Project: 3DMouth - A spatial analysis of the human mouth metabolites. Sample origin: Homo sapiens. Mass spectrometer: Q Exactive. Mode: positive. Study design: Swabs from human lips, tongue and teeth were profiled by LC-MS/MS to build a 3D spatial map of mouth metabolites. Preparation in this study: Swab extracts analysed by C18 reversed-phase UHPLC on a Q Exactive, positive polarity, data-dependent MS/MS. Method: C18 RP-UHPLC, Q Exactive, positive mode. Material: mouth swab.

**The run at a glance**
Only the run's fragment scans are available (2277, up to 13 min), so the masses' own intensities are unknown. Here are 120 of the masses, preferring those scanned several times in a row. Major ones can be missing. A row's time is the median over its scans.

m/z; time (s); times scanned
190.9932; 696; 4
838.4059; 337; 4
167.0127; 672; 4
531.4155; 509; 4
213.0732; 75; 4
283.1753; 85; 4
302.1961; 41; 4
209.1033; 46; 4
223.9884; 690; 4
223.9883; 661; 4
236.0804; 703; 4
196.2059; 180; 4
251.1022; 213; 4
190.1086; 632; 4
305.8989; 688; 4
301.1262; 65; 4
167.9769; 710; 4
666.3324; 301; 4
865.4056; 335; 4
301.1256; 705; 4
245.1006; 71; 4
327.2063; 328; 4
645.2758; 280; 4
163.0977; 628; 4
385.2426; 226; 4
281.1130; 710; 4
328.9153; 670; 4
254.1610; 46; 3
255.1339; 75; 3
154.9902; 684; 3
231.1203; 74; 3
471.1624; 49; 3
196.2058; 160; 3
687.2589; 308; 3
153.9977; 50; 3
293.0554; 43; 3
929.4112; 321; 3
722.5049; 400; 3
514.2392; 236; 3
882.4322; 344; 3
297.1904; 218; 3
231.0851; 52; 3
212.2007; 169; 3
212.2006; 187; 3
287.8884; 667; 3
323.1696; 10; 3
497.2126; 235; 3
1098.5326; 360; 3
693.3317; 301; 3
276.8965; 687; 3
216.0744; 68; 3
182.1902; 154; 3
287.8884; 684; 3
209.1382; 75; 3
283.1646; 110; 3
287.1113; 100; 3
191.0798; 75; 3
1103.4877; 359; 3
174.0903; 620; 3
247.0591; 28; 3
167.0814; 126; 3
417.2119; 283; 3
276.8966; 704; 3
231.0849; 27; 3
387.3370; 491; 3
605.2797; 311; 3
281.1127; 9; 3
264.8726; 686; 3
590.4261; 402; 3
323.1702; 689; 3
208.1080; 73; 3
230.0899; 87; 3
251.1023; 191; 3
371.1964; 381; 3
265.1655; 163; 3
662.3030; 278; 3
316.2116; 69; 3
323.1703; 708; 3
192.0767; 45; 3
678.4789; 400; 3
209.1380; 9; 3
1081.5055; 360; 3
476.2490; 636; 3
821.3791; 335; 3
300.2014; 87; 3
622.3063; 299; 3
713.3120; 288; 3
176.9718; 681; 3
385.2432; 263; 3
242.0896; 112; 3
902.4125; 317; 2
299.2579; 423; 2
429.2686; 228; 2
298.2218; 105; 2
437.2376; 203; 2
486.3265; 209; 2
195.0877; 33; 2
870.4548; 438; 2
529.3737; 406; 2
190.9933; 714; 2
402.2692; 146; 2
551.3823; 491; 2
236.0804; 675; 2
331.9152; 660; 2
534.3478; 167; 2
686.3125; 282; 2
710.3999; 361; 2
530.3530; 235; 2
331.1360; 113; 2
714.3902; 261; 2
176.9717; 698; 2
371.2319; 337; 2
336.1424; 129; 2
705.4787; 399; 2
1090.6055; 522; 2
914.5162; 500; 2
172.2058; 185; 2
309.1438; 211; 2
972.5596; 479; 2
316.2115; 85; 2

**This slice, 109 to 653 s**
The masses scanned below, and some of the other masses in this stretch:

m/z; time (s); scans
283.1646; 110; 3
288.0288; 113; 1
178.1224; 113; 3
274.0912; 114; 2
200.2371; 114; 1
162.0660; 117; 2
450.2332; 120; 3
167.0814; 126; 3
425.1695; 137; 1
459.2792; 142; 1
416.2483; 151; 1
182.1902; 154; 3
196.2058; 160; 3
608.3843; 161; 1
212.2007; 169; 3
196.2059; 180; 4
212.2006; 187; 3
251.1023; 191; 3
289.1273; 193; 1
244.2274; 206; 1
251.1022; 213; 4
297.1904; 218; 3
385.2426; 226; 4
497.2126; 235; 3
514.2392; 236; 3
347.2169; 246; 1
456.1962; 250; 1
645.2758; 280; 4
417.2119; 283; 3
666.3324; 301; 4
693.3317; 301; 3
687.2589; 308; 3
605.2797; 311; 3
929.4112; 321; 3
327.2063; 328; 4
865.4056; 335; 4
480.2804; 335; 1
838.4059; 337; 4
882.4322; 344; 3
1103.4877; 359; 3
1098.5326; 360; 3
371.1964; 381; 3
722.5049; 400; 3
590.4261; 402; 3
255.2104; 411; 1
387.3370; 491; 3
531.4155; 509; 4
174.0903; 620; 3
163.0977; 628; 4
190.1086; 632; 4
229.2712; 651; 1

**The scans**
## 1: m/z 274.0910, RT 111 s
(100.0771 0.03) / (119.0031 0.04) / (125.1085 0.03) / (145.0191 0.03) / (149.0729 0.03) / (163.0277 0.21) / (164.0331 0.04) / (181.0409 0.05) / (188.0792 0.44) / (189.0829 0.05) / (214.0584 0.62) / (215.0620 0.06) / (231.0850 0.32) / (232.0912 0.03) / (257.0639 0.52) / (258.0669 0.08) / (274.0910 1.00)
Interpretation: Best ion formula, uncertain: C10H13N5NaO3+.
Assigned peaks:
274.0910 C10H13N5NaO3+ precursor
257.0639 C10H10N4NaO3+
231.0850 C9H12N4NaO2+
214.0584 C9H9N3NaO2+
149.0729 C8H9N2O+
125.1085 C7H13N2+
100.0771 C5H10NO+

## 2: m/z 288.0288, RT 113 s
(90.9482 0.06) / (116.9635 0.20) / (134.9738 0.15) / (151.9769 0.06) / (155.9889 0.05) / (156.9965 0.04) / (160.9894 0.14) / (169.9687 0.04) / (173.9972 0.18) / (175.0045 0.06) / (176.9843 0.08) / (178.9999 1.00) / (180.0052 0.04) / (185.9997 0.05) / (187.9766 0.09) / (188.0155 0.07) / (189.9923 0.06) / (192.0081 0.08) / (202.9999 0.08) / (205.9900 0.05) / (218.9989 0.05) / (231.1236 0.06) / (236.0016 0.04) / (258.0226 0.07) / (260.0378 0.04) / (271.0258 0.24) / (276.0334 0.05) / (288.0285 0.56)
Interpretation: Reads as iron adduct ion (FeC10H16O6+).

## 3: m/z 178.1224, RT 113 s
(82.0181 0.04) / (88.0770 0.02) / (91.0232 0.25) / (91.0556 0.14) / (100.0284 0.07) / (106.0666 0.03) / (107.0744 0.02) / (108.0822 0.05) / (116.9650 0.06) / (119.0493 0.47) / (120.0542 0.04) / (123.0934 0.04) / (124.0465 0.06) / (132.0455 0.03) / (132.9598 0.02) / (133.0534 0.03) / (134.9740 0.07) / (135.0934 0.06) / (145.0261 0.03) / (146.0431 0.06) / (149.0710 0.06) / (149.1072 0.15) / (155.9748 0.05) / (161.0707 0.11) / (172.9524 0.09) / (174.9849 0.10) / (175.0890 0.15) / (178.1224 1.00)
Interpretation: Composition C11H16NO+; not identified further. This scan alone may not settle the call.

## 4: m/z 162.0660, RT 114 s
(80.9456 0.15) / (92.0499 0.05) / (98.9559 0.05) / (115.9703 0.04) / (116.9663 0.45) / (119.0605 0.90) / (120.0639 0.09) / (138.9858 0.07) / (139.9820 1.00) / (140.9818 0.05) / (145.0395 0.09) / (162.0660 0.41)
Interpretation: Likely formula C8H7N3O ([M+H]+, ion C8H8N3O+). Some main peaks are unassigned, so the spectrum may be mixed.

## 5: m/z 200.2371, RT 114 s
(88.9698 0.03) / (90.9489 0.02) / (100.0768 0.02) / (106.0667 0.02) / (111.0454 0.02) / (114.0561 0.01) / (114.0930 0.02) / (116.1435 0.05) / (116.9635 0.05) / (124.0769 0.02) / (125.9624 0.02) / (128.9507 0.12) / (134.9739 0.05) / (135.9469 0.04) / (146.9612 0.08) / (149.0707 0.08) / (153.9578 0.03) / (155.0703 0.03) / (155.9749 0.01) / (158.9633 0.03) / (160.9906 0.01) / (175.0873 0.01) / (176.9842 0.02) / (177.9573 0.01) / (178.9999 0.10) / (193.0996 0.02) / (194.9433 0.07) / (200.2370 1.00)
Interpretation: Best ion formula, uncertain: C13H30N+.

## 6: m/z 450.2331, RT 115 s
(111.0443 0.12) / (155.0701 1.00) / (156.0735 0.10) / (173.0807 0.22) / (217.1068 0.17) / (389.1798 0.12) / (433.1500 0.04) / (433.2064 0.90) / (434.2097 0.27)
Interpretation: [M+NH4]+ of C20H32O10, probably 1,4,7,14,17,20-hexaoxacyclohexacosane-8,13,21,26-tetrone, O=C1CCCCC(=O)OCCOCCOC(=O)CCCCC(=O)OCCOCCO1. Likely class: Carboxylic acids and derivatives.
Assigned peaks:
433.2064 C20H33O10+
389.1798 C18H29O9+
217.1068 C10H17O5+
173.0807 C8H13O4+
111.0443 C6H7O2+
Structure candidates for C20H32O10 [M+NH4]+, most likely first:
1,4,7,14,17,20-hexaoxacyclohexacosane-8,13,21,26-tetrone, O=C1CCCCC(=O)OCCOCCOC(=O)CCCCC(=O)OCCOCCO1: 74%
something else: 26%

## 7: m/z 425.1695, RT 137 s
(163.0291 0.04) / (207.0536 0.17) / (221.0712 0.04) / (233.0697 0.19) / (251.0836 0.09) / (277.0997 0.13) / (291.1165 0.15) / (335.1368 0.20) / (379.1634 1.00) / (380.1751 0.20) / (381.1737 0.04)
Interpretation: Mass differences fit CH2O2 to 379.1634. Tentative formulas, best first: C23H25N2O6+ 0.45; C21H26N2NaO6+ 0.09. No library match.

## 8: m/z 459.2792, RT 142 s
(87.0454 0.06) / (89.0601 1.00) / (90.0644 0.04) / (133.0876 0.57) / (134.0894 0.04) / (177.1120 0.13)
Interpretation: C20H42O11, seen as [M+H]+; assigned to decaethylene glycol, OCCOCCOCCOCCOCCOCCOCCOCCOCCOCCO. Likely class: Organooxygen compounds.
Assigned peaks:
177.1120 C8H17O4+
89.0601 C4H9O2+
87.0454 C4H7O2+
Structure candidates for C20H42O11 [M+H]+, most likely first:
decaethylene glycol, OCCOCCOCCOCCOCCOCCOCCOCCOCCOCCO: 91%
something else: 9%

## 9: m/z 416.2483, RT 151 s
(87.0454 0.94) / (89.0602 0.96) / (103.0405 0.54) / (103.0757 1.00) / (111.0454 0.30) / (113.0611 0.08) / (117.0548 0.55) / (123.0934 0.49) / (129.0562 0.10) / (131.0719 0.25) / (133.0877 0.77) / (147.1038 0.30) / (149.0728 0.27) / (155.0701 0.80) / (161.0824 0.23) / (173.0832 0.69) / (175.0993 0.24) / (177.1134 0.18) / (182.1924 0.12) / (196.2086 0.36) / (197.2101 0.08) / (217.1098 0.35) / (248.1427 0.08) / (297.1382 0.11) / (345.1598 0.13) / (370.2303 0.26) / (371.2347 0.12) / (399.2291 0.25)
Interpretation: Composition C17H38NO10+; not identified further.
Assigned peaks:
196.2086 C13H26N+
182.1924 C12H24N+
177.1134 C8H17O4+
161.0824 C7H13O4+
131.0719 C6H11O3+
129.0562 C6H9O3+
117.0548 C5H9O3+
113.0611 C6H9O2+
111.0454 C6H7O2+
103.0757 C5H11O2+
103.0405 C4H7O3+
89.0602 C4H9O2+
87.0454 C4H7O2+

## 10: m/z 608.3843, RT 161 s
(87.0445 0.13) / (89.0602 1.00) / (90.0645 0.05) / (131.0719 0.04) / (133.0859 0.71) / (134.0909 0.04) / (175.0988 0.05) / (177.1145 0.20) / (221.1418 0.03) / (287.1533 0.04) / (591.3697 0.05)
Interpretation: Composition C26H58NO14+; not identified further. Likely class: Organooxygen compounds.
Assigned peaks:
175.0988 C8H15O4+
131.0719 C6H11O3+
89.0602 C4H9O2+
87.0445 C4H7O2+

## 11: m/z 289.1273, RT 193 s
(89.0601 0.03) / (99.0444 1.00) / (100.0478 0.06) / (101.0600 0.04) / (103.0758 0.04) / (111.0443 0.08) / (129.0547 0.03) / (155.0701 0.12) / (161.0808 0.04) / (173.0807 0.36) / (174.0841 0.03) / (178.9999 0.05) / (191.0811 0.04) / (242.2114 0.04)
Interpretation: Likely formula C13H20O7 ([M+H]+, ion C13H21O7+).
Assigned peaks:
173.0807 C8H13O4+
161.0808 C7H13O4+
111.0443 C6H7O2+
99.0444 C5H7O2+

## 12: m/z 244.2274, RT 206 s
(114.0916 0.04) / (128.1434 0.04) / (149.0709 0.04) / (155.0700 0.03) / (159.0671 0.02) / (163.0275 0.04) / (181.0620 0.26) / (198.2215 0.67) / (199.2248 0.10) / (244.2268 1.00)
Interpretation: Likely formula C14H29NO2 ([M+H]+, ion C14H30NO2+).
Assigned peaks:
244.2268 C14H30NO2+ precursor
198.2215 C13H28N+
128.1434 C8H18N+
114.0916 C6H12NO+

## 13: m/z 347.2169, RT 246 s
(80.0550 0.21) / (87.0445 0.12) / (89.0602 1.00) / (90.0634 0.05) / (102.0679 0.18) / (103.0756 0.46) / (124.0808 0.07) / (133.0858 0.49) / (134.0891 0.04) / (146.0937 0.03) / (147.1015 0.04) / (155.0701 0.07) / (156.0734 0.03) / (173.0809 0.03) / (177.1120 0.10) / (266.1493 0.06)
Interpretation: Small ions: 89.0602 C4H9O2+, 87.0445 C4H7O2+. Commonly read as 89.0602 (polyethylene glycol unit), though other structures fit. No formula scored well. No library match.

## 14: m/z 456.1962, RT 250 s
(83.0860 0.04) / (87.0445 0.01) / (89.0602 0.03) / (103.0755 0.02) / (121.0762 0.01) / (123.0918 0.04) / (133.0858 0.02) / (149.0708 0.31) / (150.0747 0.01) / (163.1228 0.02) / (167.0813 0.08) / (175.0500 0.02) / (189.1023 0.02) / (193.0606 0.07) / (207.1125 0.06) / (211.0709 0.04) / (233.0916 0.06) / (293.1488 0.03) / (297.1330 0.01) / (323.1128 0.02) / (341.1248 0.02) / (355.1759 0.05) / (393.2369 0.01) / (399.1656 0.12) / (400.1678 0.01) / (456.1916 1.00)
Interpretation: Small ions: 89.0602 C4H9O2+, 83.0860 C6H11+. Tentative formulas, best first: C24H30N3O4S+ 0.19. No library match.

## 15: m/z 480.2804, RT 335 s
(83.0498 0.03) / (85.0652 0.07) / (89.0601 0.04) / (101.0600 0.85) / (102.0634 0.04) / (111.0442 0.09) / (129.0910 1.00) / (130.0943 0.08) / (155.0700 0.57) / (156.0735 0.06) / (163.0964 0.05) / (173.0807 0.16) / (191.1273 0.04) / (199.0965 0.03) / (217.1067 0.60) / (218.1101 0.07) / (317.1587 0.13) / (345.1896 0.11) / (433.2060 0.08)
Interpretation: Tentative formulas, best first: C26H42NO5S+ 0.35; C22H42NO10+ 0.21. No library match.

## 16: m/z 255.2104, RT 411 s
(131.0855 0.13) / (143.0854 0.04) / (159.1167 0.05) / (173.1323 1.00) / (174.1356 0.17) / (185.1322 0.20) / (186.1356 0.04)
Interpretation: Best ion formula, uncertain: C19H27+.
Assigned peaks:
185.1322 C14H17+
173.1323 C13H17+
159.1167 C12H15+
131.0855 C10H11+

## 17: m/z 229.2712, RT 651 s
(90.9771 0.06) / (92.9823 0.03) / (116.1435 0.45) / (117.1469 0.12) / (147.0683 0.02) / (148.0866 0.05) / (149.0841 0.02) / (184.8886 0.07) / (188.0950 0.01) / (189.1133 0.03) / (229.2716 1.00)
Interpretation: Composition C15H34N+; not identified further. Likely class: Organonitrogen compounds. The selected precursor is its M+1 isotope peak.

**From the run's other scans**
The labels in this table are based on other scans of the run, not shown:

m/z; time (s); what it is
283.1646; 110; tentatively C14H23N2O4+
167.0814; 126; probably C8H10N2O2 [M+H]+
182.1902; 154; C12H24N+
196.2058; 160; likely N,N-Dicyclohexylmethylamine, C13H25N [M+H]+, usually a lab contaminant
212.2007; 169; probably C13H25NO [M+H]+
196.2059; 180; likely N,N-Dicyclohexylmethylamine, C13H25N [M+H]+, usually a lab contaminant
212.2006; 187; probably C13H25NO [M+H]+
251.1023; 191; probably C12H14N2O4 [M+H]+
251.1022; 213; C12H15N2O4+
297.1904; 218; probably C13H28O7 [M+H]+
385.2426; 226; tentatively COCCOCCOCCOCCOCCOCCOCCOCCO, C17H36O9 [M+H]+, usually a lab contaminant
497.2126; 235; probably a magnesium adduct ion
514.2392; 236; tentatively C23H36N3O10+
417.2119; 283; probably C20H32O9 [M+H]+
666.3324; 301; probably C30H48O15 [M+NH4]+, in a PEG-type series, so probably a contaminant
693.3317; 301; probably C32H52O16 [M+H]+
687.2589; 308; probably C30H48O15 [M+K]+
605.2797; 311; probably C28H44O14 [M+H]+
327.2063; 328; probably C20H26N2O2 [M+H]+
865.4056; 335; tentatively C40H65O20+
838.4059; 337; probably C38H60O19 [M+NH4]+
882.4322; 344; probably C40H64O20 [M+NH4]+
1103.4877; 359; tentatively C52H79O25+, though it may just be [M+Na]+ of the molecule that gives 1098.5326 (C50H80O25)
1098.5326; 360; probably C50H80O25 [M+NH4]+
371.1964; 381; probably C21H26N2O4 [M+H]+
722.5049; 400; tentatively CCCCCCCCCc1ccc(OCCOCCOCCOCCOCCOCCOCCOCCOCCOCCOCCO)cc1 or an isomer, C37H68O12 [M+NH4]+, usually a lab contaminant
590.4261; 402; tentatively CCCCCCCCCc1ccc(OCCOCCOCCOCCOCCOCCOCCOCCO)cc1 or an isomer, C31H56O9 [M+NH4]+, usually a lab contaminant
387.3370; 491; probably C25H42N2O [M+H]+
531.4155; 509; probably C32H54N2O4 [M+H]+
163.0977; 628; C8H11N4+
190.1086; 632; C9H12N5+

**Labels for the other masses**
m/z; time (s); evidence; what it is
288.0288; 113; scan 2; probably an iron adduct ion
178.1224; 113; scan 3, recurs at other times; probably C11H16NO+ (perhaps background, or a peak's tail)
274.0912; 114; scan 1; tentatively C10H13N5NaO3+
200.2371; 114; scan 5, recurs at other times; tentatively C13H30N+ (perhaps background, or a peak's tail)
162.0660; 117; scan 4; probably C8H7N3O [M+H]+ (the spectrum may be mixed)
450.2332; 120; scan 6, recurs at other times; likely 1,4,7,14,17,20-hexaoxacyclohexacosane-8,13,21,26-tetrone, C20H32O10 [M+NH4]+, usually a lab contaminant (perhaps background, or a peak's tail)
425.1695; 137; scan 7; unknown
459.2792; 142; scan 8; decaethylene glycol, C20H42O11 [M+H]+, usually a lab contaminant
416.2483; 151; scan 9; C17H38NO10+
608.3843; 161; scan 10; C26H58NO14+
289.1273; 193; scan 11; probably C13H20O7 [M+H]+
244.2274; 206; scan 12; probably C14H29NO2 [M+H]+
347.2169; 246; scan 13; unknown
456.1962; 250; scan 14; unknown
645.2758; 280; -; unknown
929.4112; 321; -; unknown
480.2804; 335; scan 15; unknown
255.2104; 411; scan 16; tentatively C19H27+
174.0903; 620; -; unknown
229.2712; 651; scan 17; perhaps an isotope peak of C15H34N+